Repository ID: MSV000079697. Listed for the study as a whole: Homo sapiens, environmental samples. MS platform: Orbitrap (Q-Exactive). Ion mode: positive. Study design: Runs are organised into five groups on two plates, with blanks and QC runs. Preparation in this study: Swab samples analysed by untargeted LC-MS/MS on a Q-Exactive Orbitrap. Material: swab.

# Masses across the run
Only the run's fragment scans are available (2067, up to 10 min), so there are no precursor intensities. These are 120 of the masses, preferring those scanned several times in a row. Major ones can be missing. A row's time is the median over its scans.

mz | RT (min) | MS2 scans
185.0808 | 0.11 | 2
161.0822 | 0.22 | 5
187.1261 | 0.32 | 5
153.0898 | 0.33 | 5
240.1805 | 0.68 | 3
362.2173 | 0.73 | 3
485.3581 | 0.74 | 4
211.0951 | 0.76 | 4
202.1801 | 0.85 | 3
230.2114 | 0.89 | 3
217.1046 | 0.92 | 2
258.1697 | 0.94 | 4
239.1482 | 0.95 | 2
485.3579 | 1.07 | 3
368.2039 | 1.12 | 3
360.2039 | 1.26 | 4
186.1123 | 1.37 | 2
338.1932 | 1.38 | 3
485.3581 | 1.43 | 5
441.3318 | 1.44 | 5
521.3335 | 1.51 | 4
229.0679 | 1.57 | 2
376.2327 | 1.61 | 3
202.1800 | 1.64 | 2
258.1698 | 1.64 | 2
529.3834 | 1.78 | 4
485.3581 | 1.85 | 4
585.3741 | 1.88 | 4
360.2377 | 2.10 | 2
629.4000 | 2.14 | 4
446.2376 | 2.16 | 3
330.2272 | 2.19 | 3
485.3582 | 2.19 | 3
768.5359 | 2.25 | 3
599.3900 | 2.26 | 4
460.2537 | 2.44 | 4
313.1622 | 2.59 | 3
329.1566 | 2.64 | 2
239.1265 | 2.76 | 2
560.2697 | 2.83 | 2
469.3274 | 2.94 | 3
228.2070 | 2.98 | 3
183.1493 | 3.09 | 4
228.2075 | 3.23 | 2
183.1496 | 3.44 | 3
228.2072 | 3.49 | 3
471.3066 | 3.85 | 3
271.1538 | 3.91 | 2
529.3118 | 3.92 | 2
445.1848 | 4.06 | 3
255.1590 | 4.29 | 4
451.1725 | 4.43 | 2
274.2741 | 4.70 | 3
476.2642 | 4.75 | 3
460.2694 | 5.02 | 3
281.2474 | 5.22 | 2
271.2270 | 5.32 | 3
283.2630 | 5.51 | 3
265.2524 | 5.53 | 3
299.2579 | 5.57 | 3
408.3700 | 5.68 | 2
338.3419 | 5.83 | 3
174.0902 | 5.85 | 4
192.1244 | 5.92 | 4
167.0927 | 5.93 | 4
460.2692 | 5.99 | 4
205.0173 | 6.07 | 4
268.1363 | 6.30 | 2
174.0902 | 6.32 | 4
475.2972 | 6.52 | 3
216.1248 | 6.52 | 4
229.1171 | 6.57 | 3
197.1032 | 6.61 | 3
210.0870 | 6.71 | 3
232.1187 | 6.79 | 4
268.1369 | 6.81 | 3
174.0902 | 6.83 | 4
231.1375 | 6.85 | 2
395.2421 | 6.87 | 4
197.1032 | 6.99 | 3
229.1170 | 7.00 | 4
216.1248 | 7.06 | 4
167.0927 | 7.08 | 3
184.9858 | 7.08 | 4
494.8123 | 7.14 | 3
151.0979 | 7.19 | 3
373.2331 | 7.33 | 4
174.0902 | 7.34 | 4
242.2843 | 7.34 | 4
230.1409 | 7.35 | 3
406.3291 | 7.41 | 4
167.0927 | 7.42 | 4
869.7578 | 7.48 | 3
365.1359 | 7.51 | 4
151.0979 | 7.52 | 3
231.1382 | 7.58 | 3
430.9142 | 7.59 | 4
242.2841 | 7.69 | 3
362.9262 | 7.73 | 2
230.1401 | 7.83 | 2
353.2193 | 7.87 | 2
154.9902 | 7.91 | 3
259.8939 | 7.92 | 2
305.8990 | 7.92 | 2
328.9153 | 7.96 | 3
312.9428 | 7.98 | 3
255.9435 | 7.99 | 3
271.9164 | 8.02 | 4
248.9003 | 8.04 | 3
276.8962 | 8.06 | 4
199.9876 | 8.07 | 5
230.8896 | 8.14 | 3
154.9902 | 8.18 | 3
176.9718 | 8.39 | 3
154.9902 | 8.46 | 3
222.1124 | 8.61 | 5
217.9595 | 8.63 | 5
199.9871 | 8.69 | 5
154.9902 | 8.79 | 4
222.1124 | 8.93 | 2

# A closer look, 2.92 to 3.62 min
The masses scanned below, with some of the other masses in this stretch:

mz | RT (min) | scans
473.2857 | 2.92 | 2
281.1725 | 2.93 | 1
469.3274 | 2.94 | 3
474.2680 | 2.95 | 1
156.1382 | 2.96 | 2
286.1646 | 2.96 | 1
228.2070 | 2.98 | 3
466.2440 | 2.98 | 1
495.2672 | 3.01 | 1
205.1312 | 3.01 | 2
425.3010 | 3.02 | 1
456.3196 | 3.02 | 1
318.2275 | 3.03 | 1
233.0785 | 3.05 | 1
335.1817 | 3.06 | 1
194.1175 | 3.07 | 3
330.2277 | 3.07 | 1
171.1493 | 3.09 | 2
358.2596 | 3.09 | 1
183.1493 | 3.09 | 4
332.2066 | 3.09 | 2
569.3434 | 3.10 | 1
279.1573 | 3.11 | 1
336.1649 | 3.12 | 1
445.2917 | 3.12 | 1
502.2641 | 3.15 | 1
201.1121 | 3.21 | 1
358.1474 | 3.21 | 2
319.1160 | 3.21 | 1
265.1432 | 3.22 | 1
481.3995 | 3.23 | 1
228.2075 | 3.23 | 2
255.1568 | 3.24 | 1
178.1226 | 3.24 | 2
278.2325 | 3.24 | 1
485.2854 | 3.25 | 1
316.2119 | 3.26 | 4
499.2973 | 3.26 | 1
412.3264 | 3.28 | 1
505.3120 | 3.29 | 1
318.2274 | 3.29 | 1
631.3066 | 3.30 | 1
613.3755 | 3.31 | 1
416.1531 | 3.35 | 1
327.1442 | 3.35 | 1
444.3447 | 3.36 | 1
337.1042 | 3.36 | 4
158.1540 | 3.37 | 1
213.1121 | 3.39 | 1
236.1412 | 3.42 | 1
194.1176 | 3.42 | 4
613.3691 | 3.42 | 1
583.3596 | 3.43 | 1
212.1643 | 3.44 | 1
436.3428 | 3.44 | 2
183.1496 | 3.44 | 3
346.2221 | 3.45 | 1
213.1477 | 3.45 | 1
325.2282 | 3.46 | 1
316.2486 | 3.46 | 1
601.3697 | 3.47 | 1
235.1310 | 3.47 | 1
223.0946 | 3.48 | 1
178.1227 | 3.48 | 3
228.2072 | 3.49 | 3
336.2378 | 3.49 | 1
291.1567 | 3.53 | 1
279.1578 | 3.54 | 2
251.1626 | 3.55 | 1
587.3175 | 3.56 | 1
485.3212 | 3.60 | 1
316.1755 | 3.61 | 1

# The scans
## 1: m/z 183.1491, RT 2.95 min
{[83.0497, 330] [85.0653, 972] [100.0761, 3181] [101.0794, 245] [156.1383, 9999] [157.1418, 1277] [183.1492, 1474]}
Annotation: Fragment formulas: 156.1383 C9H18NO+, 100.0761 C5H10NO+, 85.0653 C5H9O+. Composition C10H19N2O+; not identified further.

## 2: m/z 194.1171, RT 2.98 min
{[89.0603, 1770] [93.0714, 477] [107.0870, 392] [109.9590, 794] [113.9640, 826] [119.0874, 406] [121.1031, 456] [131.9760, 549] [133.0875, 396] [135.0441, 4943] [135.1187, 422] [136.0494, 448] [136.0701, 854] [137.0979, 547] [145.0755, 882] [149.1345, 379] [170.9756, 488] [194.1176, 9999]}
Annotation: Composition C11H16NO2+; not identified further.

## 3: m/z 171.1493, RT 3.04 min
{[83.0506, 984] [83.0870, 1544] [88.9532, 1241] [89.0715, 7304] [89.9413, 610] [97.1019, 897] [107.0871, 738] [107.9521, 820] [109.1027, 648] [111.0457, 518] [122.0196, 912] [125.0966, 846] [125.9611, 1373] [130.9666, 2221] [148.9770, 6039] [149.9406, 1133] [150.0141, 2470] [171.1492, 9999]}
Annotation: Assigned product ions: 125.0966 C8H13O+, 97.1019 C7H13+, 89.0715 C3H9N2O+. Ion formula probably C9H19N2O+.

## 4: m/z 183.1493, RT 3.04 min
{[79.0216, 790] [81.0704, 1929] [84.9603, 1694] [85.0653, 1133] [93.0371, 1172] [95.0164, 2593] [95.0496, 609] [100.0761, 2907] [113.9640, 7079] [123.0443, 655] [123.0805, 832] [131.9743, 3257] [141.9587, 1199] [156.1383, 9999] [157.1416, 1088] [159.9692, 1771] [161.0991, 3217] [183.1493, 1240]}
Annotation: Mass differences fit HCN to 156.1383. Ion formula probably C10H19N2O+. This scan alone may not settle the call. Some main peaks are unassigned, so the spectrum may be mixed.

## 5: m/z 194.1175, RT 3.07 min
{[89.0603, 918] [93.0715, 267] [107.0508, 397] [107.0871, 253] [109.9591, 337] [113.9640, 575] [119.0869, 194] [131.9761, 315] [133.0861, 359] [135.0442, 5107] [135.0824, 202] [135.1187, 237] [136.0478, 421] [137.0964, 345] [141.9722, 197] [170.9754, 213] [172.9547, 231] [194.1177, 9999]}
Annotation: Fragments: 137.0964 C9H13O+, 135.0442 C8H7O2+. Composition C11H16NO2+; not identified further.

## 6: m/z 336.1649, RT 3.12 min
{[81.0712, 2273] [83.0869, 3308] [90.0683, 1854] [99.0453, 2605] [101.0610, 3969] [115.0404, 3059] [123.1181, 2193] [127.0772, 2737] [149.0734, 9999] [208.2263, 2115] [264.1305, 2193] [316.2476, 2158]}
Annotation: Composition C14H26NO8+; not identified further. This scan alone may not settle the call.

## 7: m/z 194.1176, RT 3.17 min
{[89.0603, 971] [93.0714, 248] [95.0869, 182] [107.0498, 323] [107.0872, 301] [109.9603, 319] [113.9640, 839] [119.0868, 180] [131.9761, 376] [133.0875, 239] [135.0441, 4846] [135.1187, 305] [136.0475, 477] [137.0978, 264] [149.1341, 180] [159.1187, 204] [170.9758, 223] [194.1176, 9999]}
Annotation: Peaks explained: 135.0441 C8H7O2+, 107.0498 C7H7O+. Composition C11H16NO2+; not identified further.

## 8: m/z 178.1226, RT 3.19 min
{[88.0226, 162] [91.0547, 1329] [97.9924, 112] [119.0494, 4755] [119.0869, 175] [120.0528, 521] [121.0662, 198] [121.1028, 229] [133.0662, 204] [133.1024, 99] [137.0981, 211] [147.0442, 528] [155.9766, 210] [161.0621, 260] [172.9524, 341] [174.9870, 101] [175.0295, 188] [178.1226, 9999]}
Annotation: Fragments: 119.0494 C8H7O+, 91.0547 C7H7+. Composition C11H16NO+; not identified further.

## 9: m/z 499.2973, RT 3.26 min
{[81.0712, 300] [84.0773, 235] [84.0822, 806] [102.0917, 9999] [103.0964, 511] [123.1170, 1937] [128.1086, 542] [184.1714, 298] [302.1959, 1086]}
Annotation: Fragments with one fitting formula: 102.0917 C5H12NO+.

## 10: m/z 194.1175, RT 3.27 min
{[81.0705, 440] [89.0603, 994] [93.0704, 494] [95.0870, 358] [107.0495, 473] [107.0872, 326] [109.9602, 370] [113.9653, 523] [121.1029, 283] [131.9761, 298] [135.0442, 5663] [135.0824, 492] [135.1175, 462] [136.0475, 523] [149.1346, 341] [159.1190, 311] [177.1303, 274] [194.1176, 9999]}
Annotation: Composition C11H16NO2+; not identified further.

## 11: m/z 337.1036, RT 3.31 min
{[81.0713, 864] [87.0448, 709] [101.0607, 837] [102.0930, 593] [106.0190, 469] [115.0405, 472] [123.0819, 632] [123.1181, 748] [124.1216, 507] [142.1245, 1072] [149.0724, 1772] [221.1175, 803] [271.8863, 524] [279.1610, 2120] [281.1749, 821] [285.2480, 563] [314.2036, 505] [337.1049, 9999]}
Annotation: Ion formula probably C18H18NaO5+. This ion alone may not settle the call.

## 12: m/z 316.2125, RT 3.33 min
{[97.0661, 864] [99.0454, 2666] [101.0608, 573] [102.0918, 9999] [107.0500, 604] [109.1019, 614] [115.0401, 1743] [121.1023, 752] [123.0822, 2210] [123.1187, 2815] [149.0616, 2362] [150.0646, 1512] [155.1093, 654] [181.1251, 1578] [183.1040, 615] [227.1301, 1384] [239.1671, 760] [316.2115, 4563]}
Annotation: Ion formula probably C16H30NO5+. This scan alone may not settle the call.

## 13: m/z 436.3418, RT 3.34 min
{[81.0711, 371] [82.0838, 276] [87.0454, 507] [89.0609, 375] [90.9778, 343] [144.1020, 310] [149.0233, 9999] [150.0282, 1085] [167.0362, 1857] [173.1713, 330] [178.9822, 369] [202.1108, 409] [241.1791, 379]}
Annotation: Composition C26H46NO4+; not identified further. This scan alone may not settle the call.
Possible structures for C26H42O4 [M+NH4]+ (probability):
- Dinonyl phthalate, CCCCCCCCCOC(=O)c1ccccc1C(=O)OCCCCCCCCC: 0.20
- 2-octadecoxycarbonylbenzoic acid, CCCCCCCCCCCCCCCCCCOC(=O)c1ccccc1C(=O)O: 0.07
- 2-(16-methylheptadecan-7-yloxycarbonyl)benzoic acid, CCCCCCC(CCCCCCCCC(C)C)OC(=O)c1ccccc1C(=O)O: 0.05
- Octyl decyl phthalate, CCCCCCCCCCOC(=O)c1ccccc1C(=O)OCCCCCCCC: 0.03
- 2-(16-methylheptadecan-5-yloxycarbonyl)benzoic acid, CCCCC(CCCCCCCCCCC(C)C)OC(=O)c1ccccc1C(=O)O: 0.03
- something else: 0.62

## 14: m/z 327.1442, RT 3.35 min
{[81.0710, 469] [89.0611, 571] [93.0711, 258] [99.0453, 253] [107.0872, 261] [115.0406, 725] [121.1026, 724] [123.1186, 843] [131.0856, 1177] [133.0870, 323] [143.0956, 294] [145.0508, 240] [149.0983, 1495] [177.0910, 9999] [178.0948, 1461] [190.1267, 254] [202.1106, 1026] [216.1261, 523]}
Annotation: Fragment formulas: 177.0910 C11H13O2+, 131.0856 C10H11+, 81.0710 C6H9+. Ion formula probably C16H23O7+.

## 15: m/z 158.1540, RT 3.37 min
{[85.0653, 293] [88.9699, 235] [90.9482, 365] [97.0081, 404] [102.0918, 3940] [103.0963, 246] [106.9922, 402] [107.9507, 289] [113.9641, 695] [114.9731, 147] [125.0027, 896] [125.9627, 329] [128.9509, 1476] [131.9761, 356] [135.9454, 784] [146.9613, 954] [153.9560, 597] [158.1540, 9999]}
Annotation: Mass differences fit C4H8 to 102.0918. Fragments: 102.0918 C5H12NO+, 85.0653 C5H9O+. Ion formula probably C9H20NO+.

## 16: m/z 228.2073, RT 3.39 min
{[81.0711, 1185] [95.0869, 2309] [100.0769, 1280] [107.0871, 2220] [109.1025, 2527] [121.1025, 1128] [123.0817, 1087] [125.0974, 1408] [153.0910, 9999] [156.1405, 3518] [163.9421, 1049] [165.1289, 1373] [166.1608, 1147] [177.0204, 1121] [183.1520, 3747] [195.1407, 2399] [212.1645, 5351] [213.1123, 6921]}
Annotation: Ion formula probably C12H26N3O+. The call may need more than this one scan. Some main peaks are unassigned, so the spectrum may be mixed.

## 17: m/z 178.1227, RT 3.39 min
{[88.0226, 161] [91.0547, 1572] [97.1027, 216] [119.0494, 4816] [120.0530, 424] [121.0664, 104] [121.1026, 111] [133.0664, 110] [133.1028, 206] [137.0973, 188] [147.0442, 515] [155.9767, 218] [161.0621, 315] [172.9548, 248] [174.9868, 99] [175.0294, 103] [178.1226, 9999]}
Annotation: Assigned ions: 119.0494 C8H7O+, 91.0547 C7H7+. Composition C11H16NO+; not identified further.

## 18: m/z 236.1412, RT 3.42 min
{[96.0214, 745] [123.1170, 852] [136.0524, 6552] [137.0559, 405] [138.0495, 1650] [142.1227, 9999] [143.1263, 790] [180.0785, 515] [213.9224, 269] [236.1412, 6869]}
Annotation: Ion formula probably C12H23KNO+. This ion alone may not settle the call.

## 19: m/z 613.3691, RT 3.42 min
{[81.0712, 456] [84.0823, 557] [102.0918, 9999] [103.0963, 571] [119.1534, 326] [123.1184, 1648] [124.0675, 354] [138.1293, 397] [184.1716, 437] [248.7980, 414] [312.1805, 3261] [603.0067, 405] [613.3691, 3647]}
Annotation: Fragments with one fitting formula: 102.0918 C5H12NO+. Candidate ion formulas, none certain: C31H53N2O10+ 0.10.

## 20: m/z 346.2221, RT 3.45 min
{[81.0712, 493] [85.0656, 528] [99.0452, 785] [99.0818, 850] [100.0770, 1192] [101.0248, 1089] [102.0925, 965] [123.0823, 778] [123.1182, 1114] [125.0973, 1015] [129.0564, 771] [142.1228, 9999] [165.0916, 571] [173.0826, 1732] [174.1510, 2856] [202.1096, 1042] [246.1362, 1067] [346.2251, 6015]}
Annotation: Ion formula probably C17H32NO6+. This scan alone may not settle the call.

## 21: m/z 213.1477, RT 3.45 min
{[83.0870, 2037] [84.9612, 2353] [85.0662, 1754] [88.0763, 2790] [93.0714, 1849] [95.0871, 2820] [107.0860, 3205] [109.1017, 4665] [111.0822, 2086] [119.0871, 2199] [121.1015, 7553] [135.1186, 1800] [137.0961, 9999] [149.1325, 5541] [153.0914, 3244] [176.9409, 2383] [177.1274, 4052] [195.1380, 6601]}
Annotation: Mass differences fit H2O to 195.1380, 2 H2O to 177.1274, CH2O2 + H2O to 149.1325. C12H21O3+; most likely C12H20O3 as [M+H]+. No structure assigned. This scan alone may not settle the call.

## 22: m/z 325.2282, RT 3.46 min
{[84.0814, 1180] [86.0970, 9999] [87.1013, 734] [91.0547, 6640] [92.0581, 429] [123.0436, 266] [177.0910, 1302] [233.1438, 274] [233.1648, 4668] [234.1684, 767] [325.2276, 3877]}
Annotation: Fragment formulas: 233.1648 C14H21N2O+, 91.0547 C7H7+, 86.0970 C5H12N+, 84.0814 C5H10N+. Likely Denatonium, CC[N+](CC)(CC(=O)Nc1c(C)cccc1C)Cc1ccccc1 (C21H29N2O, [M]+).
Possible structures for C21H29N2O [M]+ (probability):
- Denatonium, CC[N+](CC)(CC(=O)Nc1c(C)cccc1C)Cc1ccccc1: 0.89
- something else: 0.11

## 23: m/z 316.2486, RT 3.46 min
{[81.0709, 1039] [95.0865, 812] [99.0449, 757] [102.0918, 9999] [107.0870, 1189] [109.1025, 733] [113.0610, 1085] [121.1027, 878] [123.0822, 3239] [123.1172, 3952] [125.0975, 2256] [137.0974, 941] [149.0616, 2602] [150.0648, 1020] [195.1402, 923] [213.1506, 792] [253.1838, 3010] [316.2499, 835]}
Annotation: Assigned product ions: 137.0974 C9H13O+, 113.0610 C6H9O2+, 99.0449 C5H7O2+, 95.0865 C7H11+, 81.0709 C6H9+. Ion formula probably C17H34NO4+.

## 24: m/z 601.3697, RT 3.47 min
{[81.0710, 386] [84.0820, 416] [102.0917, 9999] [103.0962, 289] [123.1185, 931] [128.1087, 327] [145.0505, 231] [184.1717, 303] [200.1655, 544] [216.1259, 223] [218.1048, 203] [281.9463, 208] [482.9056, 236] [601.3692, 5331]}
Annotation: Fragments with one fitting formula: 102.0917 C5H12NO+. Candidate ion formulas, none certain: C30H53N2O10+ 0.10.

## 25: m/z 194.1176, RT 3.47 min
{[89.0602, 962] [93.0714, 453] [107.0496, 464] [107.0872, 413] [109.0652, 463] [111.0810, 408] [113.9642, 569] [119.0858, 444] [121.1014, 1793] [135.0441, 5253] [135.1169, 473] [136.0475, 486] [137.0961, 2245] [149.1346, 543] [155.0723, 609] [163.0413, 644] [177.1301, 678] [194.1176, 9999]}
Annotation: Peaks explained: 137.0961 C9H13O+, 135.1169 C10H15+, 135.0441 C8H7O2+, 121.1014 C9H13+. Composition C11H16NO2+; not identified further.

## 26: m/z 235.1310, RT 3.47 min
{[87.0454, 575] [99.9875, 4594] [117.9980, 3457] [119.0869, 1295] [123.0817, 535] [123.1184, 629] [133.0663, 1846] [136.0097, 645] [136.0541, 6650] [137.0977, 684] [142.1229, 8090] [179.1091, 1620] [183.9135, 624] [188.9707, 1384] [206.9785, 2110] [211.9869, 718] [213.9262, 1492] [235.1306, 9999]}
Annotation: Composition C12H20NaO3+; not identified further. This ion alone may not settle the call. Some main peaks are unassigned, so the spectrum may be mixed.

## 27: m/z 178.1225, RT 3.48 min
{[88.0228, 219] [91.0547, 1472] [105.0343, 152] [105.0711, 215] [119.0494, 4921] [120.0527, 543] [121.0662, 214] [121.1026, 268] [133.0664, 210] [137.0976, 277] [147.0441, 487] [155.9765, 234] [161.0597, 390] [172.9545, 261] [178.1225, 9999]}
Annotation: Assigned ions: 119.0494 C8H7O+, 105.0711 C8H9+, 91.0547 C7H7+. Composition C11H16NO+; not identified further.

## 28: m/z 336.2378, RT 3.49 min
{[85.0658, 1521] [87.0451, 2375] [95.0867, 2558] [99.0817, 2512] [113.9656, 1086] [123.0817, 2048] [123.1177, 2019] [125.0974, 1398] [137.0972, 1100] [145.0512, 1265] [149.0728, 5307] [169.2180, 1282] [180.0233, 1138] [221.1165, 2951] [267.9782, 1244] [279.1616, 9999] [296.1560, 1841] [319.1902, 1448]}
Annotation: Ion formula probably C16H34NO6+. The call may need more than this one scan. Some main peaks are unassigned, so the spectrum may be mixed.

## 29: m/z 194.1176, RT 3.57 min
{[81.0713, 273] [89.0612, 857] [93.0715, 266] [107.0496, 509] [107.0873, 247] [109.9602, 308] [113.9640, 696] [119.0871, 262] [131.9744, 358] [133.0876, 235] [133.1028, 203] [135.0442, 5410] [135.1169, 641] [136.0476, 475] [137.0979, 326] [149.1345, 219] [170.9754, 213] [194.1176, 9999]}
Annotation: Fragments: 135.1169 C10H15+, 135.0442 C8H7O2+, 107.0496 C7H7O+. Composition C11H16NO2+; not identified further.

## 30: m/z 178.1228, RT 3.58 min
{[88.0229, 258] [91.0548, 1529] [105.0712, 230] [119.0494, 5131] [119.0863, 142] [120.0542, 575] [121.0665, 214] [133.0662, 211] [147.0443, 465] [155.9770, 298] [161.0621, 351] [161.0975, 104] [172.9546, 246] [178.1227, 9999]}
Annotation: Peaks explained: 119.0494 C8H7O+, 91.0548 C7H7+. Composition C11H16NO+; not identified further.

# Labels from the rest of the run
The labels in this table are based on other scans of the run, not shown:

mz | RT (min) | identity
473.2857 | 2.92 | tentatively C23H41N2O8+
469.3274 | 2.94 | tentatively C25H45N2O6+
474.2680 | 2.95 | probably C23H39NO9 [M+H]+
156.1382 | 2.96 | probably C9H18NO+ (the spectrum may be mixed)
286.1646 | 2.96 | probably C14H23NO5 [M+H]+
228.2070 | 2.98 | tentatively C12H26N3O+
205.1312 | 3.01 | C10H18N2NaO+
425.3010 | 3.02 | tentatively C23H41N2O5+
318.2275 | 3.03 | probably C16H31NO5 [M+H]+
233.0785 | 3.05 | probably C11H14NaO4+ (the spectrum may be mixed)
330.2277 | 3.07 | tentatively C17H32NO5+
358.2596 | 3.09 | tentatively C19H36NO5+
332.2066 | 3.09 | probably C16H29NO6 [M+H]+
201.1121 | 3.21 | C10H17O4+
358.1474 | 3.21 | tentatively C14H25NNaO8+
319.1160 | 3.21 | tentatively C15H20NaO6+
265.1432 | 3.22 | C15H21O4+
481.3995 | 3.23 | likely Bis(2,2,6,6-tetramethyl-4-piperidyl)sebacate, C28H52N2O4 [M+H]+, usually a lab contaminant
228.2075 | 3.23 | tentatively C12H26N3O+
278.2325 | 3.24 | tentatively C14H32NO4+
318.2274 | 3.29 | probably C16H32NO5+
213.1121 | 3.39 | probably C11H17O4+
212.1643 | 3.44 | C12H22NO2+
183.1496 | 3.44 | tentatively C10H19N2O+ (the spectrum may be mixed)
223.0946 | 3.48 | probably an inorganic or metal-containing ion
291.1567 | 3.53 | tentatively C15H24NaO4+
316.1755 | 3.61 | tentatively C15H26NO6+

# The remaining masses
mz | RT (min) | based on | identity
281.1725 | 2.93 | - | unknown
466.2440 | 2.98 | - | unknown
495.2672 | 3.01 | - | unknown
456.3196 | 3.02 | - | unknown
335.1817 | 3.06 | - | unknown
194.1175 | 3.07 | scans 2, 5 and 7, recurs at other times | C11H16NO2+ (perhaps background, or a peak's tail)
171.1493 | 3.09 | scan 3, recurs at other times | tentatively C9H19N2O+ (perhaps background, or a peak's tail)
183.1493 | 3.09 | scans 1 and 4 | C10H19N2O+
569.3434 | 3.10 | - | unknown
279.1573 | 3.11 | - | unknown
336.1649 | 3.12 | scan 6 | probably C14H26NO8+
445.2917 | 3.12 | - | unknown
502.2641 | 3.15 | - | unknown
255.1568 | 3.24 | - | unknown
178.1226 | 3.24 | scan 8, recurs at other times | C11H16NO+ (perhaps background, or a peak's tail)
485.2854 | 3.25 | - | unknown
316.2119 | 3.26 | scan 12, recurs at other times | tentatively C16H30NO5+ (perhaps background, or a peak's tail)
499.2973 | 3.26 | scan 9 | unknown
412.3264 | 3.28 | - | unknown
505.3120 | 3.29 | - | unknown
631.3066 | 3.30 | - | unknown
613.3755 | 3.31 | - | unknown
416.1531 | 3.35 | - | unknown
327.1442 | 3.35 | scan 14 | tentatively C16H23O7+
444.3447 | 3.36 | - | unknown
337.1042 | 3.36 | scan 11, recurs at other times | tentatively C18H18NaO5+ (perhaps background, or a peak's tail)
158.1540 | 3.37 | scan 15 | tentatively C9H20NO+
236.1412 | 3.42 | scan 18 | tentatively C12H23KNO+
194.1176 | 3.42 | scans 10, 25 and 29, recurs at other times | C11H16NO2+ (perhaps background, or a peak's tail)
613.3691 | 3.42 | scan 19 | unknown
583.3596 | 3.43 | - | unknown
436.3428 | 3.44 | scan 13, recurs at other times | probably C26H46NO4+ (perhaps background, or a peak's tail)
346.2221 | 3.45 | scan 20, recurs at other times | tentatively C17H32NO6+ (perhaps background, or a peak's tail)
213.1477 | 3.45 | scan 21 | probably C12H20O3 [M+H]+
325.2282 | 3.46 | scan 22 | likely Denatonium, C21H29N2O [M]+, usually a lab contaminant
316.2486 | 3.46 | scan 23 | tentatively C17H34NO4+
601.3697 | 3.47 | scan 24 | unknown
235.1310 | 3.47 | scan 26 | probably C12H20NaO3+ (the spectrum may be mixed)
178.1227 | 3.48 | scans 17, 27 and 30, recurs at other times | C11H16NO+ (perhaps background, or a peak's tail)
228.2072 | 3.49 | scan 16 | tentatively C12H26N3O+ (the spectrum may be mixed)
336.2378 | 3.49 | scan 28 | tentatively C16H34NO6+ (the spectrum may be mixed)
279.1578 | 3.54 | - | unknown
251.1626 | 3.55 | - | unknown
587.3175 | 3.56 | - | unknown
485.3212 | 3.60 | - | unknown